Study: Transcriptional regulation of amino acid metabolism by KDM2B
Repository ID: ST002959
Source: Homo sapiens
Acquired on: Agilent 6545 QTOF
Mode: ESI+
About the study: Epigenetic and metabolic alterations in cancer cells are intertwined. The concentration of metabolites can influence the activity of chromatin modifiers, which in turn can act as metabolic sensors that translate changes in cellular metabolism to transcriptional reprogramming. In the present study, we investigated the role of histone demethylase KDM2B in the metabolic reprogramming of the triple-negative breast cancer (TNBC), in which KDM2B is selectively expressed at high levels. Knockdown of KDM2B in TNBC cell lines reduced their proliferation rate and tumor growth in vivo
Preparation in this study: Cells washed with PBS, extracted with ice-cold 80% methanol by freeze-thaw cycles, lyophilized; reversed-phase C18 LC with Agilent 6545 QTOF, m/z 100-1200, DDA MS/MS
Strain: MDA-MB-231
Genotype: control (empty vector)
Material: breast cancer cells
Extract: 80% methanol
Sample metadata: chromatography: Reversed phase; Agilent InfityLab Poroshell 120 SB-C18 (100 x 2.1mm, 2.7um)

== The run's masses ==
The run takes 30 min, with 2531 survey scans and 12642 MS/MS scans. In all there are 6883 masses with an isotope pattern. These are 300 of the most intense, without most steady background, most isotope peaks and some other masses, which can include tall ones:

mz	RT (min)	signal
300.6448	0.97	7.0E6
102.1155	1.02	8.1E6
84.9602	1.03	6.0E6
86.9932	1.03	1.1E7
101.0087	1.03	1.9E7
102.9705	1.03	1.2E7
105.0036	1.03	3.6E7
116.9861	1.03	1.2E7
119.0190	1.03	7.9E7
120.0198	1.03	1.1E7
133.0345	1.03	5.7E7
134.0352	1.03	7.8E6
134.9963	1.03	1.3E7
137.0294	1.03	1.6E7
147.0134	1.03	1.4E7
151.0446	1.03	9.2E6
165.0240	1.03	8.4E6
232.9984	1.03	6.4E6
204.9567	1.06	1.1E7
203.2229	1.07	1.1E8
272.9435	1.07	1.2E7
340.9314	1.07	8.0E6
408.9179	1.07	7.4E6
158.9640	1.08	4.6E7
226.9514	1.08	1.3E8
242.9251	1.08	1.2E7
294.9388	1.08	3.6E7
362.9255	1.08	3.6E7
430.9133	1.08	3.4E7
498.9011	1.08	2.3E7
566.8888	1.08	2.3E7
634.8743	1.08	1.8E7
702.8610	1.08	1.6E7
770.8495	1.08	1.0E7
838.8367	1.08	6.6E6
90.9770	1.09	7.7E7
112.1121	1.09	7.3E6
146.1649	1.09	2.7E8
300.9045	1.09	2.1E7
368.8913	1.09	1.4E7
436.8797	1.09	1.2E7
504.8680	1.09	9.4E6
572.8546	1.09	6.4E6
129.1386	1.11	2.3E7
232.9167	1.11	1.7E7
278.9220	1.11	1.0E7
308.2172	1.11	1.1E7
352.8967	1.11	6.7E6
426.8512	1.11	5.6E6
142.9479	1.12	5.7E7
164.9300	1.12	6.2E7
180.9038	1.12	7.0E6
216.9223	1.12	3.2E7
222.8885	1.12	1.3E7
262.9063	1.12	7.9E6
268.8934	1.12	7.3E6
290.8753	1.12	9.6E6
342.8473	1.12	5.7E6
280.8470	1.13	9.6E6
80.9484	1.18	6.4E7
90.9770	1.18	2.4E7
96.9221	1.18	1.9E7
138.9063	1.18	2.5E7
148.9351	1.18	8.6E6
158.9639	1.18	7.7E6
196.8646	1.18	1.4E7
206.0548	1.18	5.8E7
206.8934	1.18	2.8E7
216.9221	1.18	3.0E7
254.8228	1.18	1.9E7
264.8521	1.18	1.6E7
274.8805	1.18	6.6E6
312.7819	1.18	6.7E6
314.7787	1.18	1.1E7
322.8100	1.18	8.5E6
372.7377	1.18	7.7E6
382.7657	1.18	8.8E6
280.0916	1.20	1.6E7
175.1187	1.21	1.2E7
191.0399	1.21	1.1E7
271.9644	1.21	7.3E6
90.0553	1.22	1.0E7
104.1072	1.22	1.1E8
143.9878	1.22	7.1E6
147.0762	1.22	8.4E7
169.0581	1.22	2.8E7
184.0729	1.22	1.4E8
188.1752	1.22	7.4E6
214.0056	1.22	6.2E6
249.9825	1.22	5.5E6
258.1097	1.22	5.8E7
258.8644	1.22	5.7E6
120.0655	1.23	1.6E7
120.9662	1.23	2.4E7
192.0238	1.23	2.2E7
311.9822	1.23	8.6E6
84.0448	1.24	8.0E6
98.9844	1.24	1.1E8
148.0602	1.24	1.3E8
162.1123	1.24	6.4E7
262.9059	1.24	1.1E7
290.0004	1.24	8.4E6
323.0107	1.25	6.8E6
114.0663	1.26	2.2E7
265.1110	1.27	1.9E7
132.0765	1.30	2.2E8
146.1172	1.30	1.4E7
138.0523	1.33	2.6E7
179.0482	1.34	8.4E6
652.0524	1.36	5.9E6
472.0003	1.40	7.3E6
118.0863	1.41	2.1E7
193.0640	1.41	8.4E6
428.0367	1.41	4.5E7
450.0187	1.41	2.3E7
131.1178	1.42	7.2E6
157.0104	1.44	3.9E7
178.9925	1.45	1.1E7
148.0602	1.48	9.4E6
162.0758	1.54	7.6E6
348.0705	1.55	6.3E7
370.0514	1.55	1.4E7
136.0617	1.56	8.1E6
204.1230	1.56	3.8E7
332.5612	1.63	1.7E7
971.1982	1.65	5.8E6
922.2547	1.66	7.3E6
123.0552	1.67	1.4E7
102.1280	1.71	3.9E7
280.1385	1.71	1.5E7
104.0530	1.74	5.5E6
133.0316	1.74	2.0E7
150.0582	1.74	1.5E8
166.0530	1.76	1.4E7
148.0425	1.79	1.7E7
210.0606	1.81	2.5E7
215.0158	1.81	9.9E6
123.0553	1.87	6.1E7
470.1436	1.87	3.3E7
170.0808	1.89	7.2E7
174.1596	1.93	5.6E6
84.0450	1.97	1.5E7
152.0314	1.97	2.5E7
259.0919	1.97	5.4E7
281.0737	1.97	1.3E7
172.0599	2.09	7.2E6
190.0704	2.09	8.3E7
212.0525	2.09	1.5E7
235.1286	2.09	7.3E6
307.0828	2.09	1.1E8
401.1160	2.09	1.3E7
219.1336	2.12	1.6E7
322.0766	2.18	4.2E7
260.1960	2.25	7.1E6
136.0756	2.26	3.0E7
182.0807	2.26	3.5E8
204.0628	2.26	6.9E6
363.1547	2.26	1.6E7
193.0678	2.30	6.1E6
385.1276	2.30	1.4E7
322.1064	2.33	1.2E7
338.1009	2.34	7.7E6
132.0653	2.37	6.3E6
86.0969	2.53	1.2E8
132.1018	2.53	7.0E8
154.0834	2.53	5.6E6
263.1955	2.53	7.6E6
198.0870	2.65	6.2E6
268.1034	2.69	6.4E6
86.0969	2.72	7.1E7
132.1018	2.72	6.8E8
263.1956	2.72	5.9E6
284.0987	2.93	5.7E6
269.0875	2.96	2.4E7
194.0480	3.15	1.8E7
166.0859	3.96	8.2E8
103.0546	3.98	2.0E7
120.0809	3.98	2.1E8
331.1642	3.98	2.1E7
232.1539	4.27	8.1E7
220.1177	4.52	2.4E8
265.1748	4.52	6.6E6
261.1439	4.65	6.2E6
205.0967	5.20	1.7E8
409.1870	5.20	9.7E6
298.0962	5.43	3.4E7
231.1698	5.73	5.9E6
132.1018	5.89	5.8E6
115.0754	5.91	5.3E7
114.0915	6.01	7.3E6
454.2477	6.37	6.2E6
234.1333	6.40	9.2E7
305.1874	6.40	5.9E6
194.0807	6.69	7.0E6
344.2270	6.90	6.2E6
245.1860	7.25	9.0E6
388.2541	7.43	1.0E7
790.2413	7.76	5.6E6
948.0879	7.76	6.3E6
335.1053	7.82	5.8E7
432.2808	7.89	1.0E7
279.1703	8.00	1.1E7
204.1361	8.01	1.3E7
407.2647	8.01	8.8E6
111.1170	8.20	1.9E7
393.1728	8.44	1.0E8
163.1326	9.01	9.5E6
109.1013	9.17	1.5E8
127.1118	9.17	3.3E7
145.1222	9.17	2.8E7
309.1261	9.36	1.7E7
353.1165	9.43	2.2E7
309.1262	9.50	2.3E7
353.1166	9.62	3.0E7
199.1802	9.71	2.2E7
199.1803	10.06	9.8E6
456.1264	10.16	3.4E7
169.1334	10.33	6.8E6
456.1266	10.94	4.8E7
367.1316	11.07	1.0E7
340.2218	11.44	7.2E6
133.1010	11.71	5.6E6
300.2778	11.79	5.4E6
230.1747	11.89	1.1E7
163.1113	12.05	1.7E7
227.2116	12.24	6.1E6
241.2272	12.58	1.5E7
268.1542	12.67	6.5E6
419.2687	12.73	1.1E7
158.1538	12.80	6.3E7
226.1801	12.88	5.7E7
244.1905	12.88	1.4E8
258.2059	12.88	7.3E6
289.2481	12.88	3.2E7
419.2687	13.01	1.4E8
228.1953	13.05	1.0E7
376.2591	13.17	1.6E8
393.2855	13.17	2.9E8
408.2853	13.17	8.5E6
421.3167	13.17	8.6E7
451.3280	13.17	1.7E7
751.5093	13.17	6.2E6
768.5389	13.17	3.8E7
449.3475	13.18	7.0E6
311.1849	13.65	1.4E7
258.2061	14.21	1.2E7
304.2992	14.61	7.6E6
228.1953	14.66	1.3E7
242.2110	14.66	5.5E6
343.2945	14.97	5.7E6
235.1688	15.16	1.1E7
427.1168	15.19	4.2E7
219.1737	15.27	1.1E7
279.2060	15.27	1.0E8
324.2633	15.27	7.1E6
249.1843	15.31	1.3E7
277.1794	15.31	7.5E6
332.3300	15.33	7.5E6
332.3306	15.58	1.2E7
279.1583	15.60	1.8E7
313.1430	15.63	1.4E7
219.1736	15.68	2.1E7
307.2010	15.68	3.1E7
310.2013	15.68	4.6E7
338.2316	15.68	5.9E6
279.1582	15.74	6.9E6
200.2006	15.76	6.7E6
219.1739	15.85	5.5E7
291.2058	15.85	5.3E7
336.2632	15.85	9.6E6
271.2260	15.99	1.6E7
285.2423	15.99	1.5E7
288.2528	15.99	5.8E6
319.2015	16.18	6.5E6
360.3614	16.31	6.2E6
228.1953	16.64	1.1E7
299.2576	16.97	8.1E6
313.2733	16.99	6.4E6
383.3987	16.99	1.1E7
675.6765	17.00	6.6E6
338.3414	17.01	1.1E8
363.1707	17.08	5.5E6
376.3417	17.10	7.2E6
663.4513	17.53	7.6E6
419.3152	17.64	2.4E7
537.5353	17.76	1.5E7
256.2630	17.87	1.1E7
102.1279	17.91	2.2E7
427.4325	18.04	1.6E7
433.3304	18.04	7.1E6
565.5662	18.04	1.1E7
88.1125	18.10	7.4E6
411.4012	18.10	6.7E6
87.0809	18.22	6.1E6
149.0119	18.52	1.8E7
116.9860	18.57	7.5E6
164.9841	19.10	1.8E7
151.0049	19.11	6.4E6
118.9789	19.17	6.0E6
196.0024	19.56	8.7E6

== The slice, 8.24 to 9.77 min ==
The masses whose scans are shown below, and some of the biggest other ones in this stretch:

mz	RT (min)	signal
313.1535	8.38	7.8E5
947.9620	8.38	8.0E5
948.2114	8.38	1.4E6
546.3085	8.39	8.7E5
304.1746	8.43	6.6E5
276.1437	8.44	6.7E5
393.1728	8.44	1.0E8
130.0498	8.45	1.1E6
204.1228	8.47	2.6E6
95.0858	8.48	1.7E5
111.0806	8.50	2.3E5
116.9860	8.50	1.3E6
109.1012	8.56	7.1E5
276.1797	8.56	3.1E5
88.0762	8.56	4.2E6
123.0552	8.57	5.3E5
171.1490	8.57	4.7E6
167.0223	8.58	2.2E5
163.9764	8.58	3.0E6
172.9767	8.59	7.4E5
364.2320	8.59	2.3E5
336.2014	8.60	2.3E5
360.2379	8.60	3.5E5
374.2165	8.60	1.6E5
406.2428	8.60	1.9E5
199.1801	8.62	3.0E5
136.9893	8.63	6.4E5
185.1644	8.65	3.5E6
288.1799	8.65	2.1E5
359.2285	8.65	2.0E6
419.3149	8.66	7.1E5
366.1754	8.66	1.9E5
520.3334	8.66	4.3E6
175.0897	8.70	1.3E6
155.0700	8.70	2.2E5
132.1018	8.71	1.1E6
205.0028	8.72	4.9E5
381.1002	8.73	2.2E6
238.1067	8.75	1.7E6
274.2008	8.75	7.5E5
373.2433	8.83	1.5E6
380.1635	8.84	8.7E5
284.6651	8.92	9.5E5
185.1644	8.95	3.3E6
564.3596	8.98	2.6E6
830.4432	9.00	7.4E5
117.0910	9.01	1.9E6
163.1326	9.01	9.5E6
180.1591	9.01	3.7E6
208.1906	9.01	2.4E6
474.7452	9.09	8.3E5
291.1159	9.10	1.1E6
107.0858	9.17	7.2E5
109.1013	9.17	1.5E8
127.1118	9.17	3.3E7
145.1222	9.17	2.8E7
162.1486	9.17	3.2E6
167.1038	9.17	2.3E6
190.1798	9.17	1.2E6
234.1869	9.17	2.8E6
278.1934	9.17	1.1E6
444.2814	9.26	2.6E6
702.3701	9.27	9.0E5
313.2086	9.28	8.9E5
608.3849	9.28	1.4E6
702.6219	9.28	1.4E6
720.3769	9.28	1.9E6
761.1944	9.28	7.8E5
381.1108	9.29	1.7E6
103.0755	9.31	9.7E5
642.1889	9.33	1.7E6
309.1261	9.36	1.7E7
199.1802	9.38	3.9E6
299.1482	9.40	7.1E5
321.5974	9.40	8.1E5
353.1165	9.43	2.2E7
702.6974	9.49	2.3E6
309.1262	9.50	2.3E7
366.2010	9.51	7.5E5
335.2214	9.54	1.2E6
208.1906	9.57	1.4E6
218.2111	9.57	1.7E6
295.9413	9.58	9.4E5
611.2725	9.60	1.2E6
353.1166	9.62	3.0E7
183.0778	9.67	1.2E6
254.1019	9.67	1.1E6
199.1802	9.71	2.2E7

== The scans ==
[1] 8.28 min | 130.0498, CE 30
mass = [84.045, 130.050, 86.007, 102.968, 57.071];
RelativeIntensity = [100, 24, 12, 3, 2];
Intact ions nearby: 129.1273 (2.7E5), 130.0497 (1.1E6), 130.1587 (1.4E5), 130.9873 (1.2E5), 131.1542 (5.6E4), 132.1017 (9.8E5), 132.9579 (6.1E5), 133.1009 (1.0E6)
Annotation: Composition C5H8NO3+; not identified further. Estimated probability 0.99. Class: Carboxylic acids and derivatives.
Peak formulas, by exact mass:
- 130.050: C5H8NO3+ precursor
- 84.045: C4H6NO+

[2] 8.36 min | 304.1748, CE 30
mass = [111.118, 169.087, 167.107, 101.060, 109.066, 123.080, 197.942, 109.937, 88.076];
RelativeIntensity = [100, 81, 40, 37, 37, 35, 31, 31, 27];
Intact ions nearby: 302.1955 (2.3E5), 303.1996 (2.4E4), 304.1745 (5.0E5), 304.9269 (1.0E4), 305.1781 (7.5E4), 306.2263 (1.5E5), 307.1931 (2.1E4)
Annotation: Tentative composition C14H26NO6+. Estimated probability 0.80.
Peak formulas, by exact mass:
- 169.087: C9H13O3+
- 167.107: C10H15O2+
- 123.080: C8H11O+
- 111.118: C8H15+
- 109.066: C7H9O+
- 101.060: C5H9O2+

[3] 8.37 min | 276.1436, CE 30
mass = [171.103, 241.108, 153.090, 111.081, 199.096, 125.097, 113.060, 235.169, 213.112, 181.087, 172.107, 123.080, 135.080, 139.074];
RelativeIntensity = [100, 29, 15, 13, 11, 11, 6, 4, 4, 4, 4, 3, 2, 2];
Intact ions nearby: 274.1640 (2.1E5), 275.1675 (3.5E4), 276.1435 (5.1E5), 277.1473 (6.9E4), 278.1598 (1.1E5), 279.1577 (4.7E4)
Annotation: Ion C12H22NO6+, likely [M+NH4]+ of C12H18O6; structure open. Estimated probability 0.96.
Peak formulas, by exact mass:
- 241.108: C12H17O5+
- 181.087: C10H13O3+
- 171.103: C9H15O3+
- 125.097: C8H13O+
- 113.060: C6H9O2+
- 111.081: C7H11O+

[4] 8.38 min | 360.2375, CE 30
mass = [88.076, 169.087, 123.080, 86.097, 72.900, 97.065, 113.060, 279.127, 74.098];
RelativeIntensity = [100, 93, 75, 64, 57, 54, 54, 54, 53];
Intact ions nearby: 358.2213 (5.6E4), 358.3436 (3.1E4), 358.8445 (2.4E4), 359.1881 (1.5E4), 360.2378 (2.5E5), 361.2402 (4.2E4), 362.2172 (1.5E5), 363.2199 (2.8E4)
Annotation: Tentative composition C18H34NO6+. Estimated probability 0.78.
Peak formulas, by exact mass:
- 169.087: C9H13O3+
- 123.080: C8H11O+
- 113.060: C6H9O2+
- 97.065: C6H9O+
- 88.076: C4H10NO+
- 86.097: C5H12N+
- 74.098: C4H12N+

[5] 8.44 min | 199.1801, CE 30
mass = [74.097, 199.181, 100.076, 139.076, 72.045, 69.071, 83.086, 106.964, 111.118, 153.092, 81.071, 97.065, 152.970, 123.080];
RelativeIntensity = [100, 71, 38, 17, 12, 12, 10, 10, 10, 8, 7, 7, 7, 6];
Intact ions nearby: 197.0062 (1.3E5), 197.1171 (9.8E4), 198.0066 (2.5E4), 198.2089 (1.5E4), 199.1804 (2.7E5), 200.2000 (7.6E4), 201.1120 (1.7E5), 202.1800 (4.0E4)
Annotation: Ion C11H23N2O+, likely [M+H]+ of C11H22N2O; structure open. Estimated probability 0.93. Class: Organic carbonic acids and derivatives.
Peak formulas, by exact mass:
- 199.181: C11H23N2O+ precursor
- 111.118: C8H15+
- 100.076: C5H10NO+
- 97.065: C6H9O+
- 83.086: C6H11+
- 81.071: C6H9+
- 74.097: C4H12N+
- 72.045: C3H6NO+
- 69.071: C5H9+
Structure candidates for C11H22N2O [M+H]+, most likely first:
- 3-cyclohexyl-1,1-diethylurea, CCN(CC)C(=O)NC1CCCCC1 (16%)
- not listed (84%)

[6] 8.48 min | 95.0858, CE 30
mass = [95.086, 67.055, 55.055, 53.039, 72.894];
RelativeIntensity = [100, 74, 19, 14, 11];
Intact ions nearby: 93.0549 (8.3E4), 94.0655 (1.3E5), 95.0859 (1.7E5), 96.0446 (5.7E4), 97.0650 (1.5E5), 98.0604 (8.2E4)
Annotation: Composition C7H11+; not identified further. Estimated probability 1.00.
Peak formulas, by exact mass:
- 95.086: C7H11+ precursor
- 67.055: C5H7+
- 55.055: C4H7+
- 53.039: C4H5+

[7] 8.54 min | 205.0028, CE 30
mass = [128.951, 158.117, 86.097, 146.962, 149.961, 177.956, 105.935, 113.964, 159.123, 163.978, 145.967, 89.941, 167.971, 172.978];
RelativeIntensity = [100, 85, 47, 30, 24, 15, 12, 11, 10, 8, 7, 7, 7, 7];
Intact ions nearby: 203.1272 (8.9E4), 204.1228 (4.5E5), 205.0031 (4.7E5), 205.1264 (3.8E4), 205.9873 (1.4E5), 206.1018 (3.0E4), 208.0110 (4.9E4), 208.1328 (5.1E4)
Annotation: Likely iron adduct ion: FeC5H11NO4+. Estimated probability 0.96.

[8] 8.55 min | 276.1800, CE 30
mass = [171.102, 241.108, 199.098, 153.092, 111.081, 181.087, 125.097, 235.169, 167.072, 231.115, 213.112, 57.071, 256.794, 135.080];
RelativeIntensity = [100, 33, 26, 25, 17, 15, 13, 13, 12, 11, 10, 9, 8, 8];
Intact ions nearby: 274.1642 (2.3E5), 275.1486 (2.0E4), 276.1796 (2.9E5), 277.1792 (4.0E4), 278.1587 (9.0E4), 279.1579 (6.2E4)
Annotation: Fragments with one fitting formula: 171.102 C9H15O3+, 125.097 C8H13O+, 111.081 C7H11O+.

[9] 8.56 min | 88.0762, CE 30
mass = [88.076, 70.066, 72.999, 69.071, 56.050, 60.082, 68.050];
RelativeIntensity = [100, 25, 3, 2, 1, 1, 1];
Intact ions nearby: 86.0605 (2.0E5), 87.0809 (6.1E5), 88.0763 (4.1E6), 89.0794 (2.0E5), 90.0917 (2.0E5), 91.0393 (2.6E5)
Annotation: Neutral losses: H2O to 70.066.

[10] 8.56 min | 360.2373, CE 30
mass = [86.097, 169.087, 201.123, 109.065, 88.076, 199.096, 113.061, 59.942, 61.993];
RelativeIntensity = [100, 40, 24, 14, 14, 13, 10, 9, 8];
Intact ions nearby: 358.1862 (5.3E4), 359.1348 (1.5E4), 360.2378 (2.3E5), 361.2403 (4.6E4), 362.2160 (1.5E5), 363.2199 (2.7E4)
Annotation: Tentative composition C18H34NO6+. Estimated probability 0.83.
Peak formulas, by exact mass:
- 169.087: C9H13O3+
- 109.065: C7H9O+
- 88.076: C4H10NO+
- 86.097: C5H12N+
Structure candidates for C18H33NO6 [M+H]+, most likely first:
- CCC(C)C(C(=O)O)N(C(=O)CCCCCO)C(=O)CCCCCO (28%)
- CC(C)CC(C(=O)O)N(C(=O)CCCCCO)C(=O)CCCCCO (in silico) (3%)
- not listed (69%)

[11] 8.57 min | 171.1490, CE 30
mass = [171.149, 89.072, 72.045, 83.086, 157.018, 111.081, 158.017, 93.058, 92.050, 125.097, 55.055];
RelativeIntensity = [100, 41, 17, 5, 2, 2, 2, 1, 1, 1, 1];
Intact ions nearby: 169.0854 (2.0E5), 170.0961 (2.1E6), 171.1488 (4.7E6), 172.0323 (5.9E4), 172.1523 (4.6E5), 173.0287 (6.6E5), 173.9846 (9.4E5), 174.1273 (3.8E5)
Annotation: Tentatively 3-Cyclohexyl-1,1-dimethylurea, CN(C)C(=O)NC1CCCCC1 (C9H18N2O, [M+H]+). Estimated probability 0.65.
Peak formulas, by exact mass:
- 171.149: C9H19N2O+ precursor
- 89.072: C3H9N2O+
- 83.086: C6H11+
- 72.045: C3H6NO+
Structure candidates for C9H18N2O [M+H]+, most likely first:
- 3-Cyclohexyl-1,1-dimethylurea, CN(C)C(=O)NC1CCCCC1 (65%)
- not listed (35%)

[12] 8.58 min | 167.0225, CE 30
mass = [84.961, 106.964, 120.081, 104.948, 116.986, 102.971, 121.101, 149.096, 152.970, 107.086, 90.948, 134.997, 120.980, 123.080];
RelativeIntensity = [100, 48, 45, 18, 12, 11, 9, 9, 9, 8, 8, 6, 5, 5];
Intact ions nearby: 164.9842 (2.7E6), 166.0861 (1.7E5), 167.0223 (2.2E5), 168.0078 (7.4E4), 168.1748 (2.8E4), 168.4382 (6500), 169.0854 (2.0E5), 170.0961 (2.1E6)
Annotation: Reads as inorganic or metal-containing ion. Estimated probability 0.80.

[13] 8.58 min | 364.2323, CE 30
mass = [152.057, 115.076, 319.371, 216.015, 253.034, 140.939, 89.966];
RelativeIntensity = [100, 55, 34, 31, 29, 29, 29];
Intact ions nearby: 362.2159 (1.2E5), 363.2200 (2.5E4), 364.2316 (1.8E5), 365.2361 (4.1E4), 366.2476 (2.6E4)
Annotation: Tentative composition C17H34NO7+. This ion alone may not settle the call. Some main peaks are unassigned, so the spectrum may be mixed.

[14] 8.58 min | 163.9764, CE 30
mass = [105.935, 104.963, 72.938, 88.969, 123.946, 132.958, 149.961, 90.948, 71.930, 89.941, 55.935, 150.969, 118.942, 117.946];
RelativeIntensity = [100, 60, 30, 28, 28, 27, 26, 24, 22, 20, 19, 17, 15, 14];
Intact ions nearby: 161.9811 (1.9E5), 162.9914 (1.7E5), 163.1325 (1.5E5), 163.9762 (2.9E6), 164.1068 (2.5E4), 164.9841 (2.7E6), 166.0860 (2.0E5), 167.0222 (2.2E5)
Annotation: Reads as inorganic or metal-containing ion. Estimated probability 0.80.

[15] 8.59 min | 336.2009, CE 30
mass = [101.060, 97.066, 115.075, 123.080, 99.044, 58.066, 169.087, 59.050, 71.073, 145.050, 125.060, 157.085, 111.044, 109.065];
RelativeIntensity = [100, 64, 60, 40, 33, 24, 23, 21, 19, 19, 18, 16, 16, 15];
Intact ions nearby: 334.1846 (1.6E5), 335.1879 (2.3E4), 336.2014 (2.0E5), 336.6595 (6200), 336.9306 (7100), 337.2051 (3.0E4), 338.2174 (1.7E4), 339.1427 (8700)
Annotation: Composition C15H30NO7+; not identified further. Estimated probability 0.98.
Peak formulas, by exact mass:
- 169.087: C9H13O3+
- 145.050: C6H9O4+
- 125.060: C7H9O2+
- 123.080: C8H11O+
- 115.075: C6H11O2+
- 111.044: C6H7O2+
- 109.065: C7H9O+
- 101.060: C5H9O2+
- 99.044: C5H7O2+
- 97.066: C6H9O+
- 59.050: C3H7O+

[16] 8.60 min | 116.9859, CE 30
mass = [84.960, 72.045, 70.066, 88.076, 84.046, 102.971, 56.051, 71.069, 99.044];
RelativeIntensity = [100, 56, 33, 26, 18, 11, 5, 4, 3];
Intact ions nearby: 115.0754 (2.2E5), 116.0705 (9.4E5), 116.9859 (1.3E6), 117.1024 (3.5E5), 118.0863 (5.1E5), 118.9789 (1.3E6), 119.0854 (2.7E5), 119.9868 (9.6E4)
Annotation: Neutral losses: CH4O to 84.960.

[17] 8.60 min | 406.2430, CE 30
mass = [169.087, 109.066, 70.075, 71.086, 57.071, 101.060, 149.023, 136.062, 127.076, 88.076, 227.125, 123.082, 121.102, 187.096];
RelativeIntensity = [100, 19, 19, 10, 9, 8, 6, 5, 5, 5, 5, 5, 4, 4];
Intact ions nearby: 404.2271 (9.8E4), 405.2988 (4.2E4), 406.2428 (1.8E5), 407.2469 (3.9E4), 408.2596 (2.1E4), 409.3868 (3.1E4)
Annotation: Formula candidates: C19H36NO8+ 0.65. If C19H36NO8+: peaks explained: 169.087 C9H13O3+, 149.023 C8H5O3+, 127.076 C7H11O2+, 123.082 C8H11O+, 121.102 C9H13+, 109.066 C7H9O+, 101.060 C5H9O2+, 71.086 C5H11+, 57.071 C4H9+.

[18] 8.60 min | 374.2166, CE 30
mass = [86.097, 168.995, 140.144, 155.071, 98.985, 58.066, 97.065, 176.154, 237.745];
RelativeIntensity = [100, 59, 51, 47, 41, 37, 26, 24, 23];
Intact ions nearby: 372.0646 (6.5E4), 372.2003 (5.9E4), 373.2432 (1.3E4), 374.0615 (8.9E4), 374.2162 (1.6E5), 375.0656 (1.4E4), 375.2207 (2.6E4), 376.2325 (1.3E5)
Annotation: Tentative composition C18H32NO7+. A better scan would help confirm this. Estimated probability 0.73.
Peak formulas, by exact mass:
- 155.071: C8H11O3+
- 97.065: C6H9O+

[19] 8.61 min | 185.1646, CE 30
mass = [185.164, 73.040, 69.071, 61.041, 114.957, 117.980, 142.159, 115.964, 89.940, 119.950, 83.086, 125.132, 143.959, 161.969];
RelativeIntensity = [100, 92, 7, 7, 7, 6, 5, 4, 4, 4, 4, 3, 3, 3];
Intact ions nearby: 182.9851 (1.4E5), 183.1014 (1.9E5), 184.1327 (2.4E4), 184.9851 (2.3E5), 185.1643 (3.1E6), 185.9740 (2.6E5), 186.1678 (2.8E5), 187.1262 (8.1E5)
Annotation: Tentative composition C10H21N2O+. Estimated probability 0.59.
Peak formulas, by exact mass:
- 185.164: C10H21N2O+ precursor
- 142.159: C9H20N+
- 83.086: C6H11+
- 73.040: C2H5N2O+
- 69.071: C5H9+

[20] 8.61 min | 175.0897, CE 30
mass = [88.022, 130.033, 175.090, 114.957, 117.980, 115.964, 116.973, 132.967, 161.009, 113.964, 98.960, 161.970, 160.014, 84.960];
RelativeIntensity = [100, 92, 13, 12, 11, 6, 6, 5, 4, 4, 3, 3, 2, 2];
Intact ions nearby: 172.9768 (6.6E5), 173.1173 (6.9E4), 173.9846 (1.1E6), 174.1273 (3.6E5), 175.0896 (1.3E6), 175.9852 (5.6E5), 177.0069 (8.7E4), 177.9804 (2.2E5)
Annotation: Ion C7H15N2OS+, likely [M+H]+ of C7H14N2OS; structure open. Estimated probability 0.89.
Peak formulas, by exact mass:
- 175.090: C7H15N2OS+ precursor
- 130.033: C5H8NOS+
- 88.022: C3H6NS+
Structure candidates for C7H14N2OS [M+H]+, most likely first:
- N,N-dimethylmorpholine-4-carbothioamide, CN(C)C(=S)N1CCOCC1 (37%)
- not listed (63%)

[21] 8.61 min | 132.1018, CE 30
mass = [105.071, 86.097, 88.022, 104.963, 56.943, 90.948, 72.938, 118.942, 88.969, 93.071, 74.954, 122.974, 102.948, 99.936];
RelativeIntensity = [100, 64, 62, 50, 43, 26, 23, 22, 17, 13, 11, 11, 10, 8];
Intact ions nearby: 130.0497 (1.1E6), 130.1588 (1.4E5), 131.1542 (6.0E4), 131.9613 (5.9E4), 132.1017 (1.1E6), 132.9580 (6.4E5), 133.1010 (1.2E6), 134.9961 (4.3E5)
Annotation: Ion C6H14NO2+, likely [M+H]+ of C6H13NO2; structure open. Some main peaks are unassigned, so the spectrum may be mixed.

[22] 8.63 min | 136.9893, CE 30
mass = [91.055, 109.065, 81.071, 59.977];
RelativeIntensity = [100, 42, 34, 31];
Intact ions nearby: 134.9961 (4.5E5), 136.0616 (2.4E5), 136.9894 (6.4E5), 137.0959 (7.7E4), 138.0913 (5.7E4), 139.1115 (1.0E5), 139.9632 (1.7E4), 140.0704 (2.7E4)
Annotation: Likely iron adduct ion: FeC2H9O3+. A better scan would help confirm this. Estimated probability 0.95.

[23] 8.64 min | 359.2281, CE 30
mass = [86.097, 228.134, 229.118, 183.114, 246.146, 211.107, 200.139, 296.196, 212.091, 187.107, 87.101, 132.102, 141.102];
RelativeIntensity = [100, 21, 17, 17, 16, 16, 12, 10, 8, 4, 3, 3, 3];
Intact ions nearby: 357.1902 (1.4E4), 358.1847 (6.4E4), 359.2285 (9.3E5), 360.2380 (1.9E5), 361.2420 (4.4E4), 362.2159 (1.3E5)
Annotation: Tentatively Leu-Asn-Ile, CCC(C)C(NC(=O)C(CC(N)=O)NC(=O)C(N)CC(C)C)C(=O)O or a related isomer (C16H30N4O5, [M+H]+). Estimated probability 0.52.
Peak formulas, by exact mass:
- 246.146: C10H20N3O4+
- 228.134: C10H18N3O3+
- 183.114: C9H15N2O2+
- 86.097: C5H12N+
Structure candidates for C16H30N4O5 [M+H]+, most likely first:
- Leu-Asn-Ile, CCC(C)C(NC(=O)C(CC(N)=O)NC(=O)C(N)CC(C)C)C(=O)O (17%)
- Ile-Asn-Ile, CCC(C)C(N)C(=O)NC(CC(N)=O)C(=O)NC(C(=O)O)C(C)CC (12%)
- Ile-Asn-Leu, CCC(C)C(N)C(=O)NC(CC(N)=O)C(=O)NC(CC(C)C)C(=O)O (7%)
- Leu-Asn-Leu, CC(C)CC(N)C(=O)NC(CC(N)=O)C(=O)NC(CC(C)C)C(=O)O (6%)
- not listed (58%)

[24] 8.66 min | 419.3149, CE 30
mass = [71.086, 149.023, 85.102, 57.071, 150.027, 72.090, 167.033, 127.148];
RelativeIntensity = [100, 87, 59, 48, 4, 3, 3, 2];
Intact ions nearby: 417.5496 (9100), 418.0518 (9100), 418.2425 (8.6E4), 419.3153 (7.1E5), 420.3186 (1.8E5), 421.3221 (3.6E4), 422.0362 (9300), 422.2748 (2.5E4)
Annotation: Fragments with one fitting formula: 85.102 C6H13+, 71.086 C5H11+.

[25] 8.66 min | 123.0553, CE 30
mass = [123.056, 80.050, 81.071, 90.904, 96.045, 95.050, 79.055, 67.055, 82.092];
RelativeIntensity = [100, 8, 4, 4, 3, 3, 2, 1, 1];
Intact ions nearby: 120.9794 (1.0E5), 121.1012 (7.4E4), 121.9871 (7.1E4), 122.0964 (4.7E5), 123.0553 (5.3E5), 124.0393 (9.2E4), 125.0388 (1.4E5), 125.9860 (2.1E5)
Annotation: [M+H]+ of C6H6N2O; probably Nicotinamide, NC(=O)c1cccnc1 or a near isomer.

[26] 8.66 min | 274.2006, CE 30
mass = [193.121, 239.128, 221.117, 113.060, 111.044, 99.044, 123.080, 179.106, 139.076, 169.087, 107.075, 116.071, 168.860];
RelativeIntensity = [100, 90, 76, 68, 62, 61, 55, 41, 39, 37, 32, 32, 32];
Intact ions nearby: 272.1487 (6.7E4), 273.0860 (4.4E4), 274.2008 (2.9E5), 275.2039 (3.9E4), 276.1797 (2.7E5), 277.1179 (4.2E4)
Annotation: Tentative composition C14H28NO4+.

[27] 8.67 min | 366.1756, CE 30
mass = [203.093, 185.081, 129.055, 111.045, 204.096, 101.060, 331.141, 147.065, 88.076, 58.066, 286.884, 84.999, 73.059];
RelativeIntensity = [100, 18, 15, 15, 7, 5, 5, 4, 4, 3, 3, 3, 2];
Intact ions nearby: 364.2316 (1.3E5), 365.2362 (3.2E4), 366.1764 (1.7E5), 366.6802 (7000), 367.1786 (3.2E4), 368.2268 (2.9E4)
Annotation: Ion C15H28NO9+, likely [M+NH4]+ of C15H24O9; structure open. Estimated probability 0.97.
Peak formulas, by exact mass:
- 203.093: C9H15O5+
- 185.081: C9H13O4+
- 147.065: C6H11O4+
- 129.055: C6H9O3+
- 111.045: C6H7O2+
- 101.060: C5H9O2+
Structure candidates for C15H24O9 [M+NH4]+, most likely first:
- O=C(O)CCCCC(=O)OCC(CO)OC(=O)CCCCC(=O)O (30%)
- O=C(O)CCCCC(=O)OCC(O)COC(=O)CCCCC(=O)O (in silico) (10%)
- not listed (60%)

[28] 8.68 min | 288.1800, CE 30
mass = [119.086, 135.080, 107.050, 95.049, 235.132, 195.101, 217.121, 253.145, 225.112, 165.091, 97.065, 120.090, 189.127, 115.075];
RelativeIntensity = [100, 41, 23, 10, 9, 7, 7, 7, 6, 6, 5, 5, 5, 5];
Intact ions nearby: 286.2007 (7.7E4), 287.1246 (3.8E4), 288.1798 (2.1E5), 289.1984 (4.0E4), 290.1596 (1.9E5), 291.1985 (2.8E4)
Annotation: Ion C14H26NO5+, likely [M+NH4]+ of C14H22O5; structure open. Estimated probability 0.83.
Peak formulas, by exact mass:
- 253.145: C14H21O4+
- 225.112: C12H17O4+
- 195.101: C11H15O3+
- 135.080: C9H11O+
- 119.086: C9H11+
- 115.075: C6H11O2+
- 107.050: C7H7O+
- 97.065: C6H9O+
- 95.049: C6H7O+

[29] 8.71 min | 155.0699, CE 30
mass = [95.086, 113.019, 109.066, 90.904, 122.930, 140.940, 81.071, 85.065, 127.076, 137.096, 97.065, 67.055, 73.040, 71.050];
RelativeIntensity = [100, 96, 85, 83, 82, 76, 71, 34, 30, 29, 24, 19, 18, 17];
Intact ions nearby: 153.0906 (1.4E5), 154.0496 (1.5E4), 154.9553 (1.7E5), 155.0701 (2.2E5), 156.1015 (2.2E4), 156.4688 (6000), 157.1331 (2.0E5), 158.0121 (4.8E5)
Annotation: Composition C8H11O3+; not identified further. Estimated probability 0.99.
Peak formulas, by exact mass:
- 127.076: C7H11O2+
- 109.066: C7H9O+
- 97.065: C6H9O+
- 85.065: C5H9O+
- 81.071: C6H9+
- 71.050: C4H7O+
- 67.055: C5H7+

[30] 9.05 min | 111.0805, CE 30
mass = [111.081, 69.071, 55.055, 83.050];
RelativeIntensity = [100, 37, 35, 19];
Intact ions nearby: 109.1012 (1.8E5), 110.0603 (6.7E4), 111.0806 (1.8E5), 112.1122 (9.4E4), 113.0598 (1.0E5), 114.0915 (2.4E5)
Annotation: Ion C7H11O+, likely [M+H]+ of C7H10O; structure open. Estimated probability 0.90.
Peak formulas, by exact mass:
- 111.081: C7H11O+ precursor
- 83.050: C5H7O+
- 69.071: C5H9+
- 55.055: C4H7+

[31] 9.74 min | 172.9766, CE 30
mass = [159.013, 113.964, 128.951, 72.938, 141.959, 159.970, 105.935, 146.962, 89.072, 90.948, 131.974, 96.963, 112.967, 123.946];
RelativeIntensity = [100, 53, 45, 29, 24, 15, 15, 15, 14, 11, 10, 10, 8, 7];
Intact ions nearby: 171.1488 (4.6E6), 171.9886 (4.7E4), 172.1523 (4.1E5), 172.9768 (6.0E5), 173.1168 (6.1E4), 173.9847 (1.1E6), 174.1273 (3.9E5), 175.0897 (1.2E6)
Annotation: Reads as inorganic or metal-containing ion. Estimated probability 0.80.

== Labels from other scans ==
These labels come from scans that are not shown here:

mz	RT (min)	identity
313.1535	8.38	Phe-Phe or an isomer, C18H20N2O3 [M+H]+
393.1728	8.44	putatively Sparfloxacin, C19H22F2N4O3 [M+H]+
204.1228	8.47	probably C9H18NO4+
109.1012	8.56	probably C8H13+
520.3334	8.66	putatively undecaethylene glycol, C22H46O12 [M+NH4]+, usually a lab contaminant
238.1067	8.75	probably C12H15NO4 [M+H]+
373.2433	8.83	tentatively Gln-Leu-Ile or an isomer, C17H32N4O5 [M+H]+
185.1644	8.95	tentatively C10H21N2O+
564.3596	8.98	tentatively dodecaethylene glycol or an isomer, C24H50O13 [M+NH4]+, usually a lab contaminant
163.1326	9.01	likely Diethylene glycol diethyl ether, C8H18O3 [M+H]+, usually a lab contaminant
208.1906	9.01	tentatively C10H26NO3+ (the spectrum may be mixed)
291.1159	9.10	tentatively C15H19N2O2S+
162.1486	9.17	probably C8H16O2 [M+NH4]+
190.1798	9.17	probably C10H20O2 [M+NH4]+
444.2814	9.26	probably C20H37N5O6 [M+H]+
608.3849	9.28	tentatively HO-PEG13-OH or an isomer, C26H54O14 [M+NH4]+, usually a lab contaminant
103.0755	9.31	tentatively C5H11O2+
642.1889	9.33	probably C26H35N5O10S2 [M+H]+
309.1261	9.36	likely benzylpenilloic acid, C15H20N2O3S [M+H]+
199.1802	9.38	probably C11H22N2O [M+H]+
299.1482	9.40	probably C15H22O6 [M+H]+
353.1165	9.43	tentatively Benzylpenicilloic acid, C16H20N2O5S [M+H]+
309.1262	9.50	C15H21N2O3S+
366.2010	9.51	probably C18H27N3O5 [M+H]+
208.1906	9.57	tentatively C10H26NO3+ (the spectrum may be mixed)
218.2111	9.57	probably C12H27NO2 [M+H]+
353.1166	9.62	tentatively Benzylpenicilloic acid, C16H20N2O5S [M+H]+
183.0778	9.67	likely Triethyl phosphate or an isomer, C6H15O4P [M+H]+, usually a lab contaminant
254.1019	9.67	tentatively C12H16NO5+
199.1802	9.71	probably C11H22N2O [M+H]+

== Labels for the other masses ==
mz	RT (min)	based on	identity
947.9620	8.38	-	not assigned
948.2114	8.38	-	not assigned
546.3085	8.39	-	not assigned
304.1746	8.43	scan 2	tentatively C14H26NO6+
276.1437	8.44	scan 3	probably C12H18O6 [M+NH4]+
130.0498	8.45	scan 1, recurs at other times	C5H8NO3+ (perhaps background, or a peak's tail)
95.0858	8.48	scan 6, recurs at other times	C7H11+ (perhaps background, or a peak's tail)
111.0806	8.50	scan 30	probably C7H10O [M+H]+
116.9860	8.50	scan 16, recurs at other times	not assigned (perhaps background, or a peak's tail)
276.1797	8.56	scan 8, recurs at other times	not assigned (perhaps background, or a peak's tail)
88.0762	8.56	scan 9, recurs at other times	not assigned (perhaps background, or a peak's tail)
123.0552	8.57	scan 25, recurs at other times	likely Nicotinamide or an isomer, C6H6N2O [M+H]+ (perhaps background, or a peak's tail)
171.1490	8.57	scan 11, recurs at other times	tentatively 3-Cyclohexyl-1,1-dimethylurea, C9H18N2O [M+H]+ (perhaps background, or a peak's tail)
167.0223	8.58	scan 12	probably an inorganic or metal-containing ion
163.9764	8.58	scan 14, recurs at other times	probably an inorganic or metal-containing ion (perhaps background, or a peak's tail)
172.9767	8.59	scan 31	probably an inorganic or metal-containing ion
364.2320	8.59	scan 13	tentatively C17H34NO7+ (the spectrum may be mixed)
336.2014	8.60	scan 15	C15H30NO7+
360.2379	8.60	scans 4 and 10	tentatively C18H34NO6+
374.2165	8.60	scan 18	tentatively C18H32NO7+
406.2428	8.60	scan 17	not assigned
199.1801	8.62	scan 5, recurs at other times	probably C11H22N2O [M+H]+ (perhaps background, or a peak's tail)
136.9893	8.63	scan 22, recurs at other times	probably an iron adduct ion (perhaps background, or a peak's tail)
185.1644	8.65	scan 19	tentatively C10H21N2O+
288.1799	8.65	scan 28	probably C14H22O5 [M+NH4]+
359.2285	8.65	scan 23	tentatively Leu-Asn-Ile or an isomer, C16H30N4O5 [M+H]+
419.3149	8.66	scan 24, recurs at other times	not assigned (perhaps background, or a peak's tail)
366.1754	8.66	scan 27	probably C15H24O9 [M+NH4]+
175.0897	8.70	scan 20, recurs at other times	probably C7H14N2OS [M+H]+ (perhaps background, or a peak's tail)
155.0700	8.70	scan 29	C8H11O3+
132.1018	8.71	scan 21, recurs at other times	probably C6H13NO2 [M+H]+ (the spectrum may be mixed) (perhaps background, or a peak's tail)
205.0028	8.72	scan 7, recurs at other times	probably an iron adduct ion (perhaps background, or a peak's tail)
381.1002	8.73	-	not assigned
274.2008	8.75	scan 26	tentatively C14H28NO4+
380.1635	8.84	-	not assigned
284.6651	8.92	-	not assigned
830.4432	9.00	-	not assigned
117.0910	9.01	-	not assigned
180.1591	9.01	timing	probably [M+NH4]+ of the molecule that gives 163.1326 (likely Diethylene glycol diethyl ether), usually a lab contaminant
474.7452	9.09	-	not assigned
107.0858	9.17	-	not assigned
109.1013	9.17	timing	probably [M+H-2H2O]+ of the molecule that gives 162.1486 (C8H16O2)
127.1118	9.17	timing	probably [M+H-H2O]+ of the molecule that gives 162.1486 (C8H16O2)
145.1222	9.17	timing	probably [M+H]+ of the molecule that gives 162.1486 (C8H16O2)
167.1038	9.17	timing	probably [M+Na]+ of the molecule that gives 162.1486 (C8H16O2)
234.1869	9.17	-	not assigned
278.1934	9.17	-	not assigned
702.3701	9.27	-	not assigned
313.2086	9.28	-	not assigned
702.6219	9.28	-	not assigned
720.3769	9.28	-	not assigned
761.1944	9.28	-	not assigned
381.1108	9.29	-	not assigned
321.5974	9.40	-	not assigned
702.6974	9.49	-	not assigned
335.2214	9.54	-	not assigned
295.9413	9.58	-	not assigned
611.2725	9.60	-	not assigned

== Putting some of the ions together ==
- At 9.01 min, 2 masses probably come from one molecule, likely Diethylene glycol diethyl ether (C8H18O3), usually a lab contaminant: 163.1326 [M+H]+ and 180.1591 [M+NH4]+.
- At 9.17 min, 5 masses probably come from one molecule, C8H16O2: 162.1486 [M+NH4]+, 145.1222 [M+H]+, 167.1038 [M+Na]+, 127.1118 [M+H-H2O]+ and 109.1013 [M+H-2H2O]+.